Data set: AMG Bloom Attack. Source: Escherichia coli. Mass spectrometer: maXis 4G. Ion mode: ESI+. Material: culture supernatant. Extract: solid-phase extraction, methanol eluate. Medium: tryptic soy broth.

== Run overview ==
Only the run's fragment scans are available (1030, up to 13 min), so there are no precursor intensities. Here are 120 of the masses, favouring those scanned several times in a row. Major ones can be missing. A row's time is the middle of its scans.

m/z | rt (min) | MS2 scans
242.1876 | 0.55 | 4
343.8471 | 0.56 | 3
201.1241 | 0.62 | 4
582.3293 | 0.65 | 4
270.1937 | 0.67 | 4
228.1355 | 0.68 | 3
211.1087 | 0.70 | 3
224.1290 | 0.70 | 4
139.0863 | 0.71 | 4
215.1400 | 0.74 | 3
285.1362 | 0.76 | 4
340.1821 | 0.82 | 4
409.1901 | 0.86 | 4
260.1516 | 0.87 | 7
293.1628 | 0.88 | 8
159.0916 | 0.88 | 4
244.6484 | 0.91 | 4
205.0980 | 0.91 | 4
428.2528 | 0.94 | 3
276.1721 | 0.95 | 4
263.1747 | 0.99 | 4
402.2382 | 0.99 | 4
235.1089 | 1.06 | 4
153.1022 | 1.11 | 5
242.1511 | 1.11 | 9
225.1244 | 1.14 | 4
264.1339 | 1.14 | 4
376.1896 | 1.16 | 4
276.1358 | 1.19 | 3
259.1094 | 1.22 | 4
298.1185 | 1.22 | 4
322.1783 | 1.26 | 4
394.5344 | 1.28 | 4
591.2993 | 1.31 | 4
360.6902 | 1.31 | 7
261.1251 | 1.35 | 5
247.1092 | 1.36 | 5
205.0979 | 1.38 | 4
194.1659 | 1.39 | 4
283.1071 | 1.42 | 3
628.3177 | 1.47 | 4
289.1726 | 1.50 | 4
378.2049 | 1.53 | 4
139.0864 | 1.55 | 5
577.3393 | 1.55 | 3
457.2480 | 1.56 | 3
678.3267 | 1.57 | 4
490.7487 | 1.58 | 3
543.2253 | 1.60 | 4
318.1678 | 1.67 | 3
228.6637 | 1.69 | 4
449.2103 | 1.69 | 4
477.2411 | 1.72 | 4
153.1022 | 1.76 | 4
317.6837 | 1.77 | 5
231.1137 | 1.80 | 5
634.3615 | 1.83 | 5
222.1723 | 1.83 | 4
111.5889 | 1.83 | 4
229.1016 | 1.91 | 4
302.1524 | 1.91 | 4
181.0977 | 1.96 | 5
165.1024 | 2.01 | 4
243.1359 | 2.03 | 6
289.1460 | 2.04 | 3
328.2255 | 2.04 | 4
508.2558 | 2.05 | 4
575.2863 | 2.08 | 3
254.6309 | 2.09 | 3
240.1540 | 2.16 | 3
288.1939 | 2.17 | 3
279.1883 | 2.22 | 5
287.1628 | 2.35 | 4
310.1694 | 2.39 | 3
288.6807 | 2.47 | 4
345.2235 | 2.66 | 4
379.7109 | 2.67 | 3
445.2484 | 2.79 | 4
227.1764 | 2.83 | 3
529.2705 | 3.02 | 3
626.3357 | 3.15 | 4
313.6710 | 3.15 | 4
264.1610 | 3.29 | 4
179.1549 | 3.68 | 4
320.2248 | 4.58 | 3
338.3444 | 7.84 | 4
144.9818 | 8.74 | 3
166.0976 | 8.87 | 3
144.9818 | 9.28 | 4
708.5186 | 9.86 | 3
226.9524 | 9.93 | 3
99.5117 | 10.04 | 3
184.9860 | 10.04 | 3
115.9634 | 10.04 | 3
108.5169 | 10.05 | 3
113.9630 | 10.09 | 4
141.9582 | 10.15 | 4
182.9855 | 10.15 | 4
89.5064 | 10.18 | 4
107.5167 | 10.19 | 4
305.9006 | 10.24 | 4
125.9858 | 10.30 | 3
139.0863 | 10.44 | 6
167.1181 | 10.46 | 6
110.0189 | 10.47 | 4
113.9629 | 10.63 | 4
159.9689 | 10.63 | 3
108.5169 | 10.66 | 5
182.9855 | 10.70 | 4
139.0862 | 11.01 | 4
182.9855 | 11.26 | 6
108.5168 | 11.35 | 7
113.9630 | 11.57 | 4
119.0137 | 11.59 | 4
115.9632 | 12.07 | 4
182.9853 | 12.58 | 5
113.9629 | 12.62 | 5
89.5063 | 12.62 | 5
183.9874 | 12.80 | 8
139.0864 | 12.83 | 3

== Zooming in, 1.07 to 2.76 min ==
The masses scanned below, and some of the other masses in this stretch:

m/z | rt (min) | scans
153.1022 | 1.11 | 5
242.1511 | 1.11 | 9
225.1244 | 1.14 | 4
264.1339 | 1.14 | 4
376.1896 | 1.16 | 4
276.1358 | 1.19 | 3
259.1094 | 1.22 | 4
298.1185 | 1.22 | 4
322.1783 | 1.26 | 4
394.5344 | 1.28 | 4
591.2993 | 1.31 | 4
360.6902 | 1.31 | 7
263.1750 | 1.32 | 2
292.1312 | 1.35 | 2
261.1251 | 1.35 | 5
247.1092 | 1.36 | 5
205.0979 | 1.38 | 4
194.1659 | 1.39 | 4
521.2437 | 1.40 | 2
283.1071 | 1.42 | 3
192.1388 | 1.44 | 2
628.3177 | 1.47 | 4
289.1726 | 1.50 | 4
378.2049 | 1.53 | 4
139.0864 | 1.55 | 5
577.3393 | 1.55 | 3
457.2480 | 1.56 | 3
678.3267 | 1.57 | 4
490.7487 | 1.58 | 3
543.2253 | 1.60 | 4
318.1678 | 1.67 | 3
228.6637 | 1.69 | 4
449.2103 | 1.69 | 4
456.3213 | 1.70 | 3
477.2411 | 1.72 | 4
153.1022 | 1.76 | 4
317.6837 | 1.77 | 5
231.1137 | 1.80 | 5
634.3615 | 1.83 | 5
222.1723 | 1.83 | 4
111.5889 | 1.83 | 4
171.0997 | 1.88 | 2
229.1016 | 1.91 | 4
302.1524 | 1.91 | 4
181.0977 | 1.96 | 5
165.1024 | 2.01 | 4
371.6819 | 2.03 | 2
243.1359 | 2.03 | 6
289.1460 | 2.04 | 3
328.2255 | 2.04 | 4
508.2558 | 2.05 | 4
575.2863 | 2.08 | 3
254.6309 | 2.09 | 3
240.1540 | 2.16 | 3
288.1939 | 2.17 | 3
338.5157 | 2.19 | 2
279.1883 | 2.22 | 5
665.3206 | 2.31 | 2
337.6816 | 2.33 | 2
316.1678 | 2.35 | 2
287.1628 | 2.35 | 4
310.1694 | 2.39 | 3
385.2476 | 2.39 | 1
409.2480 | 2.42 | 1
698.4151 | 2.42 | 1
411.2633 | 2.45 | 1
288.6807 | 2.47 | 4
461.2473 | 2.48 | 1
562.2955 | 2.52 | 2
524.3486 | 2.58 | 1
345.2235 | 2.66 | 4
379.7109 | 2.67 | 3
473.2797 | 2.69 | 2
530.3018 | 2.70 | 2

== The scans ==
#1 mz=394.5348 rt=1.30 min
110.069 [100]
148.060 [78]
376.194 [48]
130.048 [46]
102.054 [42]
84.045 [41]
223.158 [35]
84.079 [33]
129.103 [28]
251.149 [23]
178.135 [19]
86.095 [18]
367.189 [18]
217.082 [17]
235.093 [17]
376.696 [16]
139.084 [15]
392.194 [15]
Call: By mass alone: 102.054 C4H8NO2+, 86.095 C5H12N+, 84.079 C5H10N+, 84.045 C4H6NO+. Often a marker: 86.095 (leucine or isoleucine immonium), 84.079 (lysine or pipecolate immonium), 84.045 (glutamate or glutamine fragment); isomers are possible. Formula: undetermined. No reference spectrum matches.

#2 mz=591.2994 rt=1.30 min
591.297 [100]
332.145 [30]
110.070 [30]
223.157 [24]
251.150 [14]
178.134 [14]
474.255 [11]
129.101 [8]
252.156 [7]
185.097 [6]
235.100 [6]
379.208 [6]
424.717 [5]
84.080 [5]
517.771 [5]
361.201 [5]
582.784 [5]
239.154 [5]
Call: By mass alone: 84.080 C5H10N+. Often a marker: 84.080 (lysine or pipecolate immonium); isomers are possible. Formula: undetermined. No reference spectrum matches.

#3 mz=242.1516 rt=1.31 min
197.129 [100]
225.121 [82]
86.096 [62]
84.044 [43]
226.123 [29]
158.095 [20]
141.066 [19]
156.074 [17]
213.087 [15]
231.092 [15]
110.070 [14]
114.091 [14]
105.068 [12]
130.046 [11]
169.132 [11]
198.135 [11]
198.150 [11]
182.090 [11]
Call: Tentatively CC(C)CC1NC(=O)C(CCC(N)=O)NC1=O or a related isomer (C11H19N3O3, [M+H]+). Class: Carboxylic acids and derivatives. This scan alone may not settle the call.
Annotated peaks:
  m/z 84.044 C4H6NO+
  m/z 86.096 C5H12N+
  m/z 110.070 C5H8N3+
  m/z 114.091 C6H12NO+
  m/z 141.066 C6H9N2O2+
  m/z 169.132 C9H17N2O+
  m/z 197.129 C10H17N2O2+
  m/z 225.121 C11H17N2O3+

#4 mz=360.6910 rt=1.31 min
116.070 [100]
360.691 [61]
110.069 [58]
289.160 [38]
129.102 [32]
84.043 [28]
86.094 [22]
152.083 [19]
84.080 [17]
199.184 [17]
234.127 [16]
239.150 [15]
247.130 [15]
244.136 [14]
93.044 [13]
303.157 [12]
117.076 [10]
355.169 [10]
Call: By mass alone: 116.070 C5H10NO2+, 84.080 C5H10N+. Often a marker: 84.080 (lysine or pipecolate immonium); isomers are possible. Formula: undetermined. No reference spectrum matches.

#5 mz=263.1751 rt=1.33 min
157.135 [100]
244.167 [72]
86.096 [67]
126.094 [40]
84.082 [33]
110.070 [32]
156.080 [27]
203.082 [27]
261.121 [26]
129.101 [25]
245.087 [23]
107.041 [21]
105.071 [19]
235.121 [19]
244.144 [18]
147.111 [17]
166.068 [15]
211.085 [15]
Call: By mass alone: 86.096 C5H12N+, 84.082 C5H10N+. Often a marker: 86.096 (leucine or isoleucine immonium), 84.082 (lysine or pipecolate immonium); isomers are possible. Formula: undetermined. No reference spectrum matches.

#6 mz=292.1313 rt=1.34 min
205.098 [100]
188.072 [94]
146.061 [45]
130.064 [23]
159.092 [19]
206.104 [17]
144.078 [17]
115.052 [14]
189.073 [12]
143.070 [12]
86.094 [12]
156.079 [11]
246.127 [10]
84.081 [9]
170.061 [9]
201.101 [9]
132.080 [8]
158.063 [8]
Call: Likely NC(CO)C(=O)NC(Cc1c[nH]c2ccccc12)C(=O)O or a close isomer (C14H17N3O4, [M+H]+).
Annotated peaks:
  m/z 84.081 C5H10N+
  m/z 130.064 C9H8N+
  m/z 132.080 C9H10N+
  m/z 143.070 C7H11O3+
  m/z 146.061 C9H8NO+
  m/z 156.079 C11H10N+
  m/z 159.092 C10H11N2+
  m/z 170.061 C11H8NO+
  m/z 188.072 C11H10NO2+
  m/z 201.101 C12H13N2O+
  m/z 205.098 C11H13N2O2+

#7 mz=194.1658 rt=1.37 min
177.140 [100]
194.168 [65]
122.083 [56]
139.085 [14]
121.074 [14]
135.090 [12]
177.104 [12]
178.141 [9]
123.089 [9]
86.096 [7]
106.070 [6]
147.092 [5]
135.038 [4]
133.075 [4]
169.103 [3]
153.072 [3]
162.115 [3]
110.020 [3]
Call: Mass differences fit NH3 to 177.140. Formula candidates: C11H20N3+ 0.93. If right, neutral C11H19N3, [M+H]+. Under C11H20N3+: assigned ions: 177.140 C11H17N2+, 135.090 C8H11N2+, 121.074 C7H9N2+, 86.096 C5H12N+. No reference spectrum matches.

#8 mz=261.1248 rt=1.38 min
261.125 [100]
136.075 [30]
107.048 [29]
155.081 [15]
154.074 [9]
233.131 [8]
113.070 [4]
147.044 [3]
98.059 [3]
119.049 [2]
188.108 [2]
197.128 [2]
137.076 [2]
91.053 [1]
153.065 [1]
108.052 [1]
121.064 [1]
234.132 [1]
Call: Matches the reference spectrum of cyclo(tyrosyl-prolyl). Formula C14H16N2O3, ion [M+H]+, structure O=C1C(Cc2ccc(O)cc2)N=C(O)C2CCCN12. Isomers are not excluded.
Annotated peaks:
  m/z 91.053 C7H7+ benzyl/tropylium
  m/z 98.059 C5H8NO+
  m/z 107.048 C7H7O+ hydroxybenzyl
  m/z 113.070 C5H9N2O+
  m/z 119.049 C8H7O+
  m/z 136.075 C8H10NO+ tyrosine immonium
  m/z 147.044 C9H7O2+
  m/z 153.065 C7H9N2O2+ (*C1N=C(O)C2CCCN2C1=O)
  m/z 155.081 C7H11N2O2+ (*C1N=C(O)C2CCCN2C1=O)
  m/z 188.108 C12H14NO+
  m/z 261.125 precursor

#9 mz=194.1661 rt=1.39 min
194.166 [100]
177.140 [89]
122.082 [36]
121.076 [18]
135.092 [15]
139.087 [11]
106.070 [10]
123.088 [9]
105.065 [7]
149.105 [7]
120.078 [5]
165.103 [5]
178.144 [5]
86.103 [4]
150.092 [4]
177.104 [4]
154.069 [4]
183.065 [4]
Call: Composition C11H20N3+; not identified further. This scan alone may not settle the call.

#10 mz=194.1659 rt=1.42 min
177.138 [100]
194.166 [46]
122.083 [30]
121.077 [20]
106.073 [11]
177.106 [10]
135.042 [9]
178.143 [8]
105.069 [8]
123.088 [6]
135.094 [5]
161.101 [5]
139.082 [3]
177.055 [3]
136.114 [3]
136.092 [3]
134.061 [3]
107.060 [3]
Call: C11H20N3+; most likely C11H19N3 as [M+H]+. No structure assigned. This scan alone may not settle the call.
Annotated peaks:
  m/z 105.069 C8H9+
  m/z 121.077 C7H9N2+
  m/z 177.138 C11H17N2+
  m/z 194.166 precursor

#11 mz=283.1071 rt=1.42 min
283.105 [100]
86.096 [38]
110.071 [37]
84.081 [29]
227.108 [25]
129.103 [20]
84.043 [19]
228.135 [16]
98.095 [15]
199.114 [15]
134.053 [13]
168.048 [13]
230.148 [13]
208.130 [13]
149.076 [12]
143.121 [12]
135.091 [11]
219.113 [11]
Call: Elutes with scan 8, and the two masses fit one molecule, C14H16N2O3, as [M+H]+ there and [M+Na]+ here. That would make the ion C14H16N2NaO3+.

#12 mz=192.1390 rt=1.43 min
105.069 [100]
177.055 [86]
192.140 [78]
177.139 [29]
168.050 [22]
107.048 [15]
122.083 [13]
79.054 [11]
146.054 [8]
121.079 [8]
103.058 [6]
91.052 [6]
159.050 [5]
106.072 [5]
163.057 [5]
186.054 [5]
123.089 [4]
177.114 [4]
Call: Tentative composition C12H18NO+.

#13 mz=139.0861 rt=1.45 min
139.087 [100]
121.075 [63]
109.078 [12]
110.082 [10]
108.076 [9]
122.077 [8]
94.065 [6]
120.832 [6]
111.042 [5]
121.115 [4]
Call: C7H11N2O+; most likely C7H10N2O as [M+H]+. No structure assigned. This scan alone may not settle the call.
Annotated peaks:
  m/z 94.065 C6H8N+
  m/z 121.075 C7H9N2+
  m/z 139.087 precursor

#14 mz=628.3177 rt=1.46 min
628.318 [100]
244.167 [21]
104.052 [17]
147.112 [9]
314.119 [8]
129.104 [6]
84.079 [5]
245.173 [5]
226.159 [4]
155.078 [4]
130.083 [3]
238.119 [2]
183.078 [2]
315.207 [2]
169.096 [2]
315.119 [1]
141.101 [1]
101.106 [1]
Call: By mass alone: 129.104 C6H13N2O+, 101.106 C5H13N2+. Formula: undetermined. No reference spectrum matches.

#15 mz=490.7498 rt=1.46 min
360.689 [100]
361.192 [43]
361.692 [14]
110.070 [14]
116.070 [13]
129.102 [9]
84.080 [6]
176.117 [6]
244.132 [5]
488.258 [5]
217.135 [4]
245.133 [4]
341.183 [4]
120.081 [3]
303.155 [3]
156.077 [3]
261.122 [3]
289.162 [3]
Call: By mass alone: 116.070 C5H10NO2+, 84.080 C5H10N+. Formula: undetermined. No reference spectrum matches.

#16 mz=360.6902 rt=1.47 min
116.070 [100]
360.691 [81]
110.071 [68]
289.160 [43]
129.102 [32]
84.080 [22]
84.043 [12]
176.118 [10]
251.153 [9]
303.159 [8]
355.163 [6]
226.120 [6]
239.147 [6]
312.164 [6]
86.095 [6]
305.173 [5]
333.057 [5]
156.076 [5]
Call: By mass alone: 116.070 C5H10NO2+, 86.095 C5H12N+, 84.080 C5H10N+. Often a marker: 84.080 (lysine or pipecolate immonium); isomers are possible. Formula: undetermined. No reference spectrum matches.

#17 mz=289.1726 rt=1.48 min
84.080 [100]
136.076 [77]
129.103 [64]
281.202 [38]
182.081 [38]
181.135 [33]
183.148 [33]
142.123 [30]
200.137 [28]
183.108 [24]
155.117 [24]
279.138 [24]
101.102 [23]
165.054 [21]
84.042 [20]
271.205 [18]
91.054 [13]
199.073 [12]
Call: Tentative composition C13H25N2O5+. This ion alone may not settle the call.
Annotated peaks:
  m/z 84.080 C5H10N+
  m/z 91.054 C7H7+
  m/z 129.103 C6H13N2O+
  m/z 136.076 C8H10NO+
  m/z 142.123 C8H16NO+
  m/z 155.117 C8H15N2O+
  m/z 183.148 C10H19N2O+

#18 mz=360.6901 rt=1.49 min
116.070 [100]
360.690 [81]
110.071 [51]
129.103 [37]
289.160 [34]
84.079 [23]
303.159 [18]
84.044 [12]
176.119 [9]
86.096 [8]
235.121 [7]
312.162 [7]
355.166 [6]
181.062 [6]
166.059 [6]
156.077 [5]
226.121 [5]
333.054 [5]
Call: By mass alone: 116.070 C5H10NO2+, 86.096 C5H12N+, 84.079 C5H10N+. Often a marker: 84.079 (lysine or pipecolate immonium); isomers are possible. Formula: undetermined. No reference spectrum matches.

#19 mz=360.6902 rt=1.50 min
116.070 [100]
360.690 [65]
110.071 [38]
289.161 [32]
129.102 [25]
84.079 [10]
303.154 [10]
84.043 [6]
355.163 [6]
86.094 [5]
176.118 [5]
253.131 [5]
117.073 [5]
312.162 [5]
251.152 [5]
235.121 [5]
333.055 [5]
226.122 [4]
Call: By mass alone: 116.070 C5H10NO2+, 84.079 C5H10N+. Formula: undetermined. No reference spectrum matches.

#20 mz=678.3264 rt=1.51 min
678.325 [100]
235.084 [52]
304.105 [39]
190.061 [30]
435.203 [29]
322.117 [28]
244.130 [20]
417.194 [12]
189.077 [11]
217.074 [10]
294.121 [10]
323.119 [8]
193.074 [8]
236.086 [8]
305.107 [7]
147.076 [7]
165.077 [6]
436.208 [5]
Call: Tentative composition C29H44N9O10+.
Annotated peaks:
  m/z 147.076 C5H11N2O3+
  m/z 190.061 C9H8N3O2+
  m/z 193.074 C13H9N2+
  m/z 217.074 C15H9N2+
  m/z 678.325 precursor

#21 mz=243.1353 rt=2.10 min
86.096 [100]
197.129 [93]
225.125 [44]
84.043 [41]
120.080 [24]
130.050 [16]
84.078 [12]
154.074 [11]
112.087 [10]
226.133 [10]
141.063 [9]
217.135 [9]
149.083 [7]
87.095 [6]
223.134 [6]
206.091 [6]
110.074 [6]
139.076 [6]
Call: C11H19N2O4+; most likely C11H18N2O4 as [M+H]+. No structure assigned. Class: Carboxylic acids and derivatives.
Possible structures for C11H18N2O4 [M+H]+ (probability):
  0.38 CC(C)CC1NC(=O)C(CCC(=O)O)NC1=O
  0.06 Pyroglutamylleucine, CC(C)CC(NC(=O)C1CCC(=O)N1)C(=O)O
  0.06 3-(5-butan-2-yl-3,6-dioxopiperazin-2-yl)propanoic acid, CCC(C)C1NC(=O)C(CCC(=O)O)NC1=O
  0.50 none of these
Annotated peaks:
  m/z 84.043 C4H6NO+
  m/z 86.096 C5H12N+
  m/z 120.080 C8H10N+
  m/z 130.050 C5H8NO3+
  m/z 139.076 C8H11O2+
  m/z 197.129 C10H17N2O2+
  m/z 225.125 C11H17N2O3+

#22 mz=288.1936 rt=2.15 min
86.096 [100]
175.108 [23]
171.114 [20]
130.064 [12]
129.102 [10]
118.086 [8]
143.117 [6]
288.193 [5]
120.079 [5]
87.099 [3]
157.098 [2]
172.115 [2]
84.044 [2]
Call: C13H26N3O4+; most likely C13H25N3O4 as [M+H]+. No structure assigned.
Possible structures for C13H25N3O4 [M+H]+ (probability):
  0.10 Gly-Val-Leu, CC(C)CC(NC(=O)C(NC(=O)CN)C(C)C)C(=O)O
  0.08 Gly-Leu-Val, CC(C)CC(NC(=O)CN)C(=O)NC(C(=O)O)C(C)C
  0.07 Leu-Gly-Val, CC(C)CC(N)C(=O)NCC(=O)NC(C(=O)O)C(C)C
  0.06 Gly-Ile-Val, CCC(C)C(NC(=O)CN)C(=O)NC(C(=O)O)C(C)C
  0.05 Gly-Val-Ile, CCC(C)C(NC(=O)C(NC(=O)CN)C(C)C)C(=O)O
  0.64 none of these
Annotated peaks:
  m/z 86.096 C5H12N+
  m/z 118.086 C5H12NO2+
  m/z 120.079 C8H10N+
  m/z 129.102 C6H13N2O+
  m/z 130.064 C9H8N+
  m/z 143.117 C7H15N2O+
  m/z 171.114 C8H15N2O2+
  m/z 175.108 C7H15N2O3+
  m/z 288.193 precursor

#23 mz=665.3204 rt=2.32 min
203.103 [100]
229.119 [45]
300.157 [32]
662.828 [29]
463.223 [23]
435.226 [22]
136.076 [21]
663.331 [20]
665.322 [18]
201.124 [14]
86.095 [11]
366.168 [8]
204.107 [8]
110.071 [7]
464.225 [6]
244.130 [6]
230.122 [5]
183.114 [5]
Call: C30H45N6O11+; most likely C30H44N6O11 as [M+H]+. No structure assigned. Class: Polypeptides.
Annotated peaks:
  m/z 86.095 C5H12N+
  m/z 110.071 C5H8N3+
  m/z 136.076 C8H10NO+
  m/z 183.114 C9H15N2O2+
  m/z 201.124 C9H17N2O3+

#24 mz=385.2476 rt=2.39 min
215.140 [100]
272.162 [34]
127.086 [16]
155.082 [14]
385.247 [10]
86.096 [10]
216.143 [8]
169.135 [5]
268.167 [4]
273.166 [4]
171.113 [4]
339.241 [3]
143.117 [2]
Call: C18H33N4O5+; most likely C18H32N4O5 as [M+H]+. No structure assigned.
Possible structures for C18H32N4O5 [M+H]+ (probability):
  0.11 CCC(C)C(N)C(=O)NCC(=O)N1CCCC1C(=O)NC(C(=O)O)C(C)C (in silico)
  0.11 CC(C)CC(N)C(=O)NCC(=O)N1CCCC1C(=O)NC(C(=O)O)C(C)C (in silico)
  0.78 none of these
Annotated peaks:
  m/z 86.096 C5H12N+
  m/z 127.086 C6H11N2O+
  m/z 155.082 C7H11N2O2+
  m/z 169.135 C9H17N2O+
  m/z 215.140 C10H19N2O3+
  m/z 385.247 precursor

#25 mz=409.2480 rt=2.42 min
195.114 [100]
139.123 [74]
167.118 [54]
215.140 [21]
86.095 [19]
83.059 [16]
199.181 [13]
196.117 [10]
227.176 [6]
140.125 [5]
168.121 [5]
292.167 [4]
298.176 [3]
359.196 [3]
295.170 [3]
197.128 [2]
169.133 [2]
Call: C20H33N4O5+; most likely C20H32N4O5 as [M+H]+. No structure assigned.
Possible structures for C20H32N4O5 [M+H]+ (probability):
  0.07 CC(C)C(NC(=O)C1CCCN1C(=O)C1CCCN1C(=O)C1CCCN1)C(=O)O (in silico)
  0.05 CC(C)C(NC(=O)C1CCCN1C(=O)C1CCCN1)C(=O)N1CCCC1C(=O)O (in silico)
  0.88 none of these
Annotated peaks:
  m/z 83.059 C4H7N2+
  m/z 86.095 C5H12N+
  m/z 139.123 C8H15N2+
  m/z 167.118 C9H15N2O+
  m/z 195.114 C10H15N2O2+
  m/z 199.181 C11H23N2O+
  m/z 215.140 C10H19N2O3+
  m/z 227.176 C12H23N2O2+

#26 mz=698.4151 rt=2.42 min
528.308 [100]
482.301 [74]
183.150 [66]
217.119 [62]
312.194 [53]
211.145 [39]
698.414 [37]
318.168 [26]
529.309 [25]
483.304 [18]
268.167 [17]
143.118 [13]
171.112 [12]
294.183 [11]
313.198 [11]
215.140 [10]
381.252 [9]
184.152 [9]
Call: C32H56N7O10+; most likely C32H55N7O10 as [M+H]+. No structure assigned. Class: Polypeptides.
Annotated peaks:
  m/z 143.118 C7H15N2O+
  m/z 171.112 C8H15N2O2+
  m/z 183.150 C10H19N2O+
  m/z 211.145 C11H19N2O2+
  m/z 215.140 C10H19N2O3+
  m/z 698.414 precursor

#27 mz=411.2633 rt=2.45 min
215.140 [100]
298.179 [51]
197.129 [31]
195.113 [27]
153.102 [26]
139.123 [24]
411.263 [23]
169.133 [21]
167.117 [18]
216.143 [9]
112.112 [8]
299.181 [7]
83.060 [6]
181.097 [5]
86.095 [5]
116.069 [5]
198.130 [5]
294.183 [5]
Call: C20H35N4O5+; most likely C20H34N4O5 as [M+H]+. No structure assigned.
Annotated peaks:
  m/z 83.060 C4H7N2+
  m/z 86.095 C5H12N+
  m/z 112.112 C7H14N+
  m/z 139.123 C8H15N2+
  m/z 153.102 C8H13N2O+
  m/z 167.117 C9H15N2O+
  m/z 169.133 C9H17N2O+
  m/z 181.097 C9H13N2O2+
  m/z 195.113 C10H15N2O2+
  m/z 197.129 C10H17N2O2+
  m/z 215.140 C10H19N2O3+
  m/z 298.179 C19H24NO2+
  m/z 411.263 precursor

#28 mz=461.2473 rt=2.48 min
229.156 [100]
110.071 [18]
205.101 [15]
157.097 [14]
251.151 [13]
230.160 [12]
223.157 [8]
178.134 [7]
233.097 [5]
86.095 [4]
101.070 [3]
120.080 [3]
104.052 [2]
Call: Composition C20H37N4O6S+; not identified further.
Annotated peaks:
  m/z 110.071 C5H8N3+
  m/z 157.097 C7H13N2O2+
  m/z 178.134 C10H16N3+

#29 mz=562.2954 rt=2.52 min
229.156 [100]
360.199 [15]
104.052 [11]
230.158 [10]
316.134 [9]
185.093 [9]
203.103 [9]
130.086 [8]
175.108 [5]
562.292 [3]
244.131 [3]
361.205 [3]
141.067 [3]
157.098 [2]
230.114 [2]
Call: C24H44N5O8S+; most likely C24H43N5O8S as [M+H]+. No structure assigned.
Annotated peaks:
  m/z 104.052 C4H10NS+
  m/z 130.086 C6H12NO2+
  m/z 175.108 C7H15N2O3+
  m/z 185.093 C8H13N2O3+
  m/z 203.103 C8H15N2O4+
  m/z 316.134 C13H22N3O4S+
  m/z 562.292 precursor

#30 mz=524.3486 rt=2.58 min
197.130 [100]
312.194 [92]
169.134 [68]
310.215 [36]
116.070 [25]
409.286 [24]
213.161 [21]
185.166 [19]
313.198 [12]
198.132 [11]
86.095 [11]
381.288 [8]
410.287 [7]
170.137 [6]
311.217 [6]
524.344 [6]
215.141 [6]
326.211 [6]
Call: C26H46N5O6+; most likely C26H45N5O6 as [M+H]+. No structure assigned.
Possible structures for C26H45N5O6 [M+H]+ (probability):
  0.45 CC(C)CC(NC(=O)C(N)C(C)C)C(=O)N1CCCC1C(=O)NC(C(=O)N1CCCC1C(=O)O)C(C)C
  0.05 CCC(C)C(NC(=O)C(N)C(C)C)C(=O)N1CCCC1C(=O)NC(C(=O)N1CCCC1C(=O)O)C(C)C (in silico)
  0.50 none of these
Annotated peaks:
  m/z 86.095 C5H12N+
  m/z 116.070 C5H10NO2+
  m/z 169.134 C9H17N2O+
  m/z 185.166 C10H21N2O+
  m/z 197.130 C10H17N2O2+
  m/z 213.161 C11H21N2O2+
  m/z 215.141 C15H19O+
  m/z 312.194 C15H26N3O4+
  m/z 524.344 precursor

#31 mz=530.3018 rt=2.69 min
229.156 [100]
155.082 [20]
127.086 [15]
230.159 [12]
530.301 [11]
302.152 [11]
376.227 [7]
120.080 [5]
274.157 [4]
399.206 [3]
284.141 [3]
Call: C27H40N5O6+; most likely C27H39N5O6 as [M+H]+. No structure assigned. Class: Polypeptides.
Possible structures for C27H39N5O6 [M+H]+ (probability):
  0.49 CCC(C)C(NC(=O)C1CCCN1C(=O)C(Cc1ccccc1)NC(=O)C1CCCN1C(=O)CN)C(=O)O
  0.21 CC(C)CC(NC(=O)C1CCCN1C(=O)C(Cc1ccccc1)NC(=O)C1CCCN1C(=O)CN)C(=O)O
  0.30 none of these
Annotated peaks:
  m/z 120.080 C8H10N+
  m/z 127.086 C6H11N2O+
  m/z 155.082 C7H11N2O2+
  m/z 302.152 C16H20N3O3+
  m/z 376.227 C25H30NO2+
  m/z 530.301 precursor

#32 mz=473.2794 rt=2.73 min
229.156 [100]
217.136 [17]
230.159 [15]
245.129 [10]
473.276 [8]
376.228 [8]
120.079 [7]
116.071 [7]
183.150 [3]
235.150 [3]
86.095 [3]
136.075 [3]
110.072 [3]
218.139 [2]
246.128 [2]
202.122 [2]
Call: C25H37N4O5+; most likely C25H36N4O5 as [M+H]+. No structure assigned. Class: Polypeptides.
Possible structures for C25H36N4O5 [M+H]+ (probability):
  0.19 CCC(C)C(NC(=O)C1CCCN1C(=O)C(Cc1ccccc1)NC(=O)C1CCCN1)C(=O)O (in silico)
  0.03 CC(C)CC(NC(=O)C1CCCN1C(=O)C(Cc1ccccc1)NC(=O)C1CCCN1)C(=O)O (in silico)
  0.78 none of these
Annotated peaks:
  m/z 116.071 C5H10NO2+
  m/z 120.079 C8H10N+
  m/z 245.129 C14H17N2O2+
  m/z 473.276 precursor

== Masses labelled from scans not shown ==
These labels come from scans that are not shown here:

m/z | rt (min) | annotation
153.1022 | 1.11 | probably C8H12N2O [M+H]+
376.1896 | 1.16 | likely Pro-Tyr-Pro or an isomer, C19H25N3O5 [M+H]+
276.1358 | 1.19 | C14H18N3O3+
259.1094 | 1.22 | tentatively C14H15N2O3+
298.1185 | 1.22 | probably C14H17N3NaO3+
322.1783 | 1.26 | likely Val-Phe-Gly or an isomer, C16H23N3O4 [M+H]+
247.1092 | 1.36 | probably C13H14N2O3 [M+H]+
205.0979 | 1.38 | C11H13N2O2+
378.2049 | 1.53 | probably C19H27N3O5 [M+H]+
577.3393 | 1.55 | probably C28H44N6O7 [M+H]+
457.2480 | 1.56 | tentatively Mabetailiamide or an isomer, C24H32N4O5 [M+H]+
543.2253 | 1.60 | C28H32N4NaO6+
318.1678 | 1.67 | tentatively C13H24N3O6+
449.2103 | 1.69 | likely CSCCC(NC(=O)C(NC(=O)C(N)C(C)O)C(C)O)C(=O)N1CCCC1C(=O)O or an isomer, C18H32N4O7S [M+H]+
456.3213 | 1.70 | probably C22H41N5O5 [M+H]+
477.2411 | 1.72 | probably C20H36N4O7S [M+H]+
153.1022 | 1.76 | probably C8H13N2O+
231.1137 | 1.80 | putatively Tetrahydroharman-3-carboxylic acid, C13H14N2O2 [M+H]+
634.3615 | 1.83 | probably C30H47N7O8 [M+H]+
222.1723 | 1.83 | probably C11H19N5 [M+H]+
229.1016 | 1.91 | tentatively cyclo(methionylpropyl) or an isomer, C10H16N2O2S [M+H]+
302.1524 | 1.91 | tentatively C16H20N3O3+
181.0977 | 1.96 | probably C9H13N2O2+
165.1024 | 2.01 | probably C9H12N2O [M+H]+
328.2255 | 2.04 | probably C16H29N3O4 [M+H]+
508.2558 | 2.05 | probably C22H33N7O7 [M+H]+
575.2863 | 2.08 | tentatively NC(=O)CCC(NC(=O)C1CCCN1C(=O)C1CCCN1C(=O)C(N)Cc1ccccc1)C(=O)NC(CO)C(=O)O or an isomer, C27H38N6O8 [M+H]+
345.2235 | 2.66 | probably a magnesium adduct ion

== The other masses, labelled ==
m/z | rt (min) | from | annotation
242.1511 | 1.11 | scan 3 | tentatively CC(C)CC1NC(=O)C(CCC(N)=O)NC1=O or an isomer, C11H19N3O3 [M+H]+
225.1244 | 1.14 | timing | probably [M+H-NH3]+ of the molecule that gives 242.1511 (tentatively CC(C)CC1NC(=O)C(CCC(N)=O)NC1=O or an isomer)
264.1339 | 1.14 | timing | probably [M+Na]+ of the molecule that gives 242.1511 (tentatively CC(C)CC1NC(=O)C(CCC(N)=O)NC1=O or an isomer)
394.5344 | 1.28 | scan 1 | unlabelled
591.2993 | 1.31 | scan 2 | unlabelled
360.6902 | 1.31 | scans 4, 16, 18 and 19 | unlabelled
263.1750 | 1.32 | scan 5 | unlabelled
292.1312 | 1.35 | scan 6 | likely NC(CO)C(=O)NC(Cc1c[nH]c2ccccc12)C(=O)O or an isomer, C14H17N3O4 [M+H]+
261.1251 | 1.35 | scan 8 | putatively cyclo(tyrosyl-prolyl), C14H16N2O3 [M+H]+
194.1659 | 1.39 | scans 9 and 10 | probably C11H19N3 [M+H]+
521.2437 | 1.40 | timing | probably [2M+H]+ of the molecule that gives 261.1251 (putatively cyclo(tyrosyl-prolyl))
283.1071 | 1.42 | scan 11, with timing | probably [M+Na]+ of the molecule that gives 261.1251 (putatively cyclo(tyrosyl-prolyl))
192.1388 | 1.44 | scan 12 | tentatively C12H18NO+
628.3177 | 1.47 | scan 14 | unlabelled
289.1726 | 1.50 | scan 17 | tentatively C13H25N2O5+
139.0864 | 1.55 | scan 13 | probably C7H10N2O [M+H]+
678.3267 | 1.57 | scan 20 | tentatively C29H44N9O10+
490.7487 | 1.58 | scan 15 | unlabelled
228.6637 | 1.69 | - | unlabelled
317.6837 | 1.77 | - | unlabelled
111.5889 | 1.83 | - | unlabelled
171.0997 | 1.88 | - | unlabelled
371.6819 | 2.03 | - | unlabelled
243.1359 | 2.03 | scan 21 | probably C11H18N2O4 [M+H]+
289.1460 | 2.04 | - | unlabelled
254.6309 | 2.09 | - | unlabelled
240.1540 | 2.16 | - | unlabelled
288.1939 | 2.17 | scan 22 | probably C13H25N3O4 [M+H]+
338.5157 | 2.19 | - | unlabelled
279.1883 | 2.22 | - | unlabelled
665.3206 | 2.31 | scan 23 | probably C30H44N6O11 [M+H]+
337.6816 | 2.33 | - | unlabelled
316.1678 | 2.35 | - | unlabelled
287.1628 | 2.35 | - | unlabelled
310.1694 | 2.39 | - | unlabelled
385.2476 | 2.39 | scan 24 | probably C18H32N4O5 [M+H]+
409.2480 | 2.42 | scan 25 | probably C20H32N4O5 [M+H]+
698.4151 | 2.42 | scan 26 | probably C32H55N7O10 [M+H]+
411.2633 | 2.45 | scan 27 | probably C20H34N4O5 [M+H]+
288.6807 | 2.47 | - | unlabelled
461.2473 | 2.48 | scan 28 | C20H37N4O6S+
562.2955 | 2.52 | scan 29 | probably C24H43N5O8S [M+H]+
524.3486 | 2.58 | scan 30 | probably C26H45N5O6 [M+H]+
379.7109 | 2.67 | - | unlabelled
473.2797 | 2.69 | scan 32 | probably C25H36N4O5 [M+H]+
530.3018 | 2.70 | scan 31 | probably C27H39N5O6 [M+H]+

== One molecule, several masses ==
- At 1.11 min, 3 masses probably come from one molecule, tentatively CC(C)CC1NC(=O)C(CCC(N)=O)NC1=O or an isomer (C11H19N3O3): 242.1511 [M+H]+, 264.1339 [M+Na]+ and 225.1244 [M+H-NH3]+.
- At 1.35 min, 3 masses probably come from one molecule, putatively cyclo(tyrosyl-prolyl) (C14H16N2O3): 261.1251 [M+H]+, 283.1071 [M+Na]+ and 521.2437 [2M+H]+.